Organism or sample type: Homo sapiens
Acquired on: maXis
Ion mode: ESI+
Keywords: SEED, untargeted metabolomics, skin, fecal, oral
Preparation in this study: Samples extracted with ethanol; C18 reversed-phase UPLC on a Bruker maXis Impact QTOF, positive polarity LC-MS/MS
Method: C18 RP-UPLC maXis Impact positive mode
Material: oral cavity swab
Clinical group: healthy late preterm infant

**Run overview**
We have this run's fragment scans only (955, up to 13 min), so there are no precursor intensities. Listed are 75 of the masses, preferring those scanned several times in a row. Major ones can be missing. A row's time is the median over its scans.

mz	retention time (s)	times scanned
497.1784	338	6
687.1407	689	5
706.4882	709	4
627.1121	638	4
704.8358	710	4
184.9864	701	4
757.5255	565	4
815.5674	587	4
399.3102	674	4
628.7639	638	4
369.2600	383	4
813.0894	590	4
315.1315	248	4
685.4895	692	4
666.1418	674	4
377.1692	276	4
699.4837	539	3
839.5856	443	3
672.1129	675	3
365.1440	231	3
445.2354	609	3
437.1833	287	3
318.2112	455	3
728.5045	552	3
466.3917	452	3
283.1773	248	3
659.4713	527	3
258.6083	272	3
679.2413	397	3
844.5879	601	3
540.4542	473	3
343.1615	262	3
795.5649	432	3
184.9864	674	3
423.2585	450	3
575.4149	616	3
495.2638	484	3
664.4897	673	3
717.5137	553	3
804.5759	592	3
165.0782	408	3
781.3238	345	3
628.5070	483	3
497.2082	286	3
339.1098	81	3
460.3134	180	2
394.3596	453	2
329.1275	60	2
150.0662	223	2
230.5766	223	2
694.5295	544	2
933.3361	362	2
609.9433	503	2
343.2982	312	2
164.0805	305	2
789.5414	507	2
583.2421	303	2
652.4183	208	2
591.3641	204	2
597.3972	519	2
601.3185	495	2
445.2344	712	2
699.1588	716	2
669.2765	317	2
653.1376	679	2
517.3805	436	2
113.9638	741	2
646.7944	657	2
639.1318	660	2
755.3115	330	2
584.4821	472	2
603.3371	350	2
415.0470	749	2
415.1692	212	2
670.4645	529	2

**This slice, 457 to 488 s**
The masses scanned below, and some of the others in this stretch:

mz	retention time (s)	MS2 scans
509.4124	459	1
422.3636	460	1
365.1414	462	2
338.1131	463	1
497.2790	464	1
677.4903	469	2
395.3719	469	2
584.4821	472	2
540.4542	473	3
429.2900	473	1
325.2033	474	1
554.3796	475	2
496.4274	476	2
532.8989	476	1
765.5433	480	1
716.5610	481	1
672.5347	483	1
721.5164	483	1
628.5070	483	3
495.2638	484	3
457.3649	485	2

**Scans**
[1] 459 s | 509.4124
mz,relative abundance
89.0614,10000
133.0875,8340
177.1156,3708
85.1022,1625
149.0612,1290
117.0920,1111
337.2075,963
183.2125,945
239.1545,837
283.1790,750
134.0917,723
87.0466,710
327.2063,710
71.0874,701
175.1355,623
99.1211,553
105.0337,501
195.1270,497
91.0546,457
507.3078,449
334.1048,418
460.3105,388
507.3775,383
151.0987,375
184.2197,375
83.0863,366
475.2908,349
By mass alone: 89.0614 C4H9O2+, 85.1022 C6H13+, 71.0874 C5H11+. Often a marker: 89.0614 (polyethylene glycol unit); isomers are possible.

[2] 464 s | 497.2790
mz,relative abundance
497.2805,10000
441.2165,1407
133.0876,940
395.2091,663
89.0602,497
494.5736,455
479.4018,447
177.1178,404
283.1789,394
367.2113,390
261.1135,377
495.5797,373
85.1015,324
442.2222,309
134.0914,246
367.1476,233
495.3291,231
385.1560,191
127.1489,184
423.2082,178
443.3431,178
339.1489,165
Mass differences fit C4H8 to 441.2165. By mass alone: 127.1489 C9H19+, 89.0602 C4H9O2+, 85.1015 C6H13+. Often a marker: 89.0602 (polyethylene glycol unit); isomers are possible.

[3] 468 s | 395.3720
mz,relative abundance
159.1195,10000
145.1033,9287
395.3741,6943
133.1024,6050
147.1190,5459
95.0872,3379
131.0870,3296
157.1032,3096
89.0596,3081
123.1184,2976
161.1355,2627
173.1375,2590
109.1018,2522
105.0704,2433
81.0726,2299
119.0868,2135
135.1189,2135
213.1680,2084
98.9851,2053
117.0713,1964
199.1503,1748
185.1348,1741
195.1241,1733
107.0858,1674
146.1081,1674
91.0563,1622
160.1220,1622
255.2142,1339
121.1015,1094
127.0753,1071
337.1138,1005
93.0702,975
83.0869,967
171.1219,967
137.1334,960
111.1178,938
By mass alone: 137.1334 C10H17+, 135.1189 C10H15+, 123.1184 C9H15+, 111.1178 C8H15+, 95.0872 C7H11+, 89.0596 C4H9O2+, 83.0869 C6H11+. Often a marker: 89.0596 (polyethylene glycol unit); isomers are possible.

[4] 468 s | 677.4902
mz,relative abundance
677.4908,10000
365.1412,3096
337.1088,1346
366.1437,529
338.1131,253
Best ion formula, uncertain: C34H70NaO11+. This ion alone may not settle the call. Confidence 0.69.

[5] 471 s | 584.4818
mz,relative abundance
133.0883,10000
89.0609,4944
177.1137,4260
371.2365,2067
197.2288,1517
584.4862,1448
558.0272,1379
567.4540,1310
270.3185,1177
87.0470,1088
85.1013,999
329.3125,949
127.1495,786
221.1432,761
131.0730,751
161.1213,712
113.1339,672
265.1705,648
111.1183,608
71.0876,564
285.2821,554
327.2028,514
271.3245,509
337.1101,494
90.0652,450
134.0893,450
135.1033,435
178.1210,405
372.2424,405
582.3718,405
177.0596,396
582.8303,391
Mass differences fit NH3 to 567.4540. By mass alone: 127.1495 C9H19+, 113.1339 C8H17+, 111.1183 C8H15+, 89.0609 C4H9O2+, 85.1013 C6H13+. Often a marker: 89.0609 (polyethylene glycol unit); isomers are possible.

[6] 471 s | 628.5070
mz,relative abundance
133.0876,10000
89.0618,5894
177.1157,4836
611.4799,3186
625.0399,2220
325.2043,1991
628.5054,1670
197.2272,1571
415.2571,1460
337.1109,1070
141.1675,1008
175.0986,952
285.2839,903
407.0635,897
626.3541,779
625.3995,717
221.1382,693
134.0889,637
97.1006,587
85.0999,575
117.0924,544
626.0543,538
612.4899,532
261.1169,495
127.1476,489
Best ion formula, uncertain: C32H70NO10+. This scan alone may not settle the call. Confidence 0.66.
Peak formulas, by exact mass: m/z 628.5054 precursor; m/z 611.4799 C32H67O10+ loss of NH3; m/z 415.2571 C18H39O10+; m/z 221.1382 C10H21O5+; m/z 197.2272 C14H29+; m/z 175.0986 C8H15O4+; m/z 133.0876 C6H13O3+; m/z 127.1476 C9H19+; m/z 117.0924 C6H13O2+; m/z 97.1006 C7H13+; m/z 85.0999 C6H13+

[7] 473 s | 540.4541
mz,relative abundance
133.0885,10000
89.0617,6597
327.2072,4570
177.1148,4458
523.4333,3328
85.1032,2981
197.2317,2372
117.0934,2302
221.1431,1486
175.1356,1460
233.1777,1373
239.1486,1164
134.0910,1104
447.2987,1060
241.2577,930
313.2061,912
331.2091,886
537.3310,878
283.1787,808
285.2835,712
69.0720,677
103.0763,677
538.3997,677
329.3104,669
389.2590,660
Best ion formula, uncertain: C28H62NO8+. This scan alone may not settle the call. Confidence 0.74.
Peak formulas, by exact mass: m/z 239.1486 C10H23O6+; m/z 103.0763 C5H11O2+; m/z 85.1032 C6H13+

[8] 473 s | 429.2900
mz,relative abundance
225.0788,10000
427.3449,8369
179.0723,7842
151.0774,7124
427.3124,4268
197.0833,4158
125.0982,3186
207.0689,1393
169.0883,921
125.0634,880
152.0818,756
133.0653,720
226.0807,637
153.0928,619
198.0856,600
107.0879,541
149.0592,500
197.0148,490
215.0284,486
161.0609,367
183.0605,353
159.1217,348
Ion C23H41O7+, likely [M+H]+ of C23H40O7; structure open. This scan alone may not settle the call. Confidence 0.74.
Peak formulas, by exact mass: m/z 225.0788 C11H13O5+; m/z 197.0833 C10H13O4+; m/z 179.0723 C10H11O3+; m/z 153.0928 C9H13O2+; m/z 151.0774 C9H11O2+; m/z 149.0592 C9H9O2+; m/z 133.0653 C9H9O+; m/z 125.0982 C8H13O+

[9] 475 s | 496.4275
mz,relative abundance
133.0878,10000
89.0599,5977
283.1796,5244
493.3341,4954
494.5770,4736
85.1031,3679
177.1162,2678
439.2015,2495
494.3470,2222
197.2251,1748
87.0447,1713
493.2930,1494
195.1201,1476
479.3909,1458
Best ion formula, uncertain: C26H58NO7+. This scan alone may not settle the call. Confidence 0.87.
Peak formulas, by exact mass: m/z 479.3909 C26H55O7+ loss of NH3; m/z 197.2251 C14H29+; m/z 87.0447 C4H7O2+; m/z 85.1031 C6H13+

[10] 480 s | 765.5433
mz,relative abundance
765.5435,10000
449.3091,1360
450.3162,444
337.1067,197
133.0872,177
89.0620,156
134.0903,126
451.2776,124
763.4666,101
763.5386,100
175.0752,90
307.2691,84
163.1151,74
Best ion formula, uncertain: C42H79NaO8P+. This ion alone may not settle the call.

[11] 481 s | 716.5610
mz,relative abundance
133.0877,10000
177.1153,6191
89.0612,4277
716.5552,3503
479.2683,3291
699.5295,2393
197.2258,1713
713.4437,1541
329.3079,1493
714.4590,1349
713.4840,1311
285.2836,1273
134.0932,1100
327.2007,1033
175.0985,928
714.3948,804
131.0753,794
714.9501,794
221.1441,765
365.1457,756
Best ion formula, uncertain: C36H78NO12+. This scan alone may not settle the call. Confidence 0.65.
Peak formulas, by exact mass: m/z 716.5552 precursor; m/z 699.5295 C36H75O12+ loss of NH3; m/z 329.3079 C20H41O3+; m/z 327.2007 C14H31O8+; m/z 197.2258 C14H29+; m/z 175.0985 C8H15O4+; m/z 133.0877 C6H13O3+; m/z 89.0612 C4H9O2+

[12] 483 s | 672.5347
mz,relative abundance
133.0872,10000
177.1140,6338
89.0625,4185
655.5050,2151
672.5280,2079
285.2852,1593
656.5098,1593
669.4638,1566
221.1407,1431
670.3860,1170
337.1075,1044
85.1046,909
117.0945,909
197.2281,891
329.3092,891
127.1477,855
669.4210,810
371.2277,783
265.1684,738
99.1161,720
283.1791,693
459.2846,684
Best ion formula, uncertain: C34H74NO11+. This scan alone may not settle the call. Confidence 0.61.
Chance of each structure for C34H70O11 [M+NH4]+: CCCCCCCCCCCCCCOCCOCCOCCOCCOCCOCCOCCOCCOCCOCCO 0.16; something else 0.84
Peak formulas, by exact mass: m/z 672.5280 precursor; m/z 655.5050 C34H71O11+ loss of NH3; m/z 459.2846 C20H43O11+; m/z 371.2277 C16H35O9+; m/z 221.1407 C10H21O5+; m/z 197.2281 C14H29+; m/z 177.1140 C8H17O4+; m/z 133.0872 C6H13O3+; m/z 127.1477 C9H19+; m/z 99.1161 C7H15+

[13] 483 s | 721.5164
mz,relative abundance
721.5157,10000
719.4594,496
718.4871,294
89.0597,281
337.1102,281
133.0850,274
Best ion formula, uncertain: C36H74NaO12+. This ion alone may not settle the call. Confidence 0.66.
Peak formulas, by exact mass: m/z 721.5157 precursor; m/z 133.0850 C6H13O3+; m/z 89.0597 C4H9O2+

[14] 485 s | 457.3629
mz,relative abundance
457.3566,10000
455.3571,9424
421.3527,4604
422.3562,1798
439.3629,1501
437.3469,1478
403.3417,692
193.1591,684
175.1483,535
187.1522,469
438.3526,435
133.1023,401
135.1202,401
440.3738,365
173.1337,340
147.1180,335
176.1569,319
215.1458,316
Best ion formula, uncertain: C30H47O3+. The selected precursor is its M+2 isotope peak. Confidence 0.76.

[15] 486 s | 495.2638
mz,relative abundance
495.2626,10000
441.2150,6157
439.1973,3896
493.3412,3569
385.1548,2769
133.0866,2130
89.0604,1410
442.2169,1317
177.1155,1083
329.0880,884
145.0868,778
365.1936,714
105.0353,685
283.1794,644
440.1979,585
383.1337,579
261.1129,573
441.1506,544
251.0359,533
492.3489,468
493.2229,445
Best ion formula, uncertain: C30H40O4P+. This scan alone may not settle the call.

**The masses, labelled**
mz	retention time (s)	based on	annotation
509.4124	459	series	likely an ethoxylated polymer, one of a series with steps of C2H4O
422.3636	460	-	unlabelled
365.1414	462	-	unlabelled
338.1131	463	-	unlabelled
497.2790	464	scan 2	unlabelled
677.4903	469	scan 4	tentatively C34H70NaO11+
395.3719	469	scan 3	unlabelled
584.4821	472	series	likely an ethoxylated polymer, one of a series with steps of C2H4O
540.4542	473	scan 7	tentatively C28H62NO8+, in a PEG-type series, so probably a contaminant
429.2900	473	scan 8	probably C23H40O7 [M+H]+
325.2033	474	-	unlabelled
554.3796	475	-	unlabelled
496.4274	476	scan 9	tentatively C26H58NO7+, in a PEG-type series, so probably a contaminant
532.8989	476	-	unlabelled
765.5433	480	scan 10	tentatively C42H79NaO8P+
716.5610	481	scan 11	tentatively C36H78NO12+, in a PEG-type series, so probably a contaminant
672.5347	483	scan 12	tentatively C34H74NO11+, in a PEG-type series, so probably a contaminant
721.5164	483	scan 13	tentatively C36H74NaO12+
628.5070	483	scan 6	tentatively C32H70NO10+, in a PEG-type series, so probably a contaminant
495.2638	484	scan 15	tentatively C30H40O4P+
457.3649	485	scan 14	perhaps an isotope peak of C30H47O3+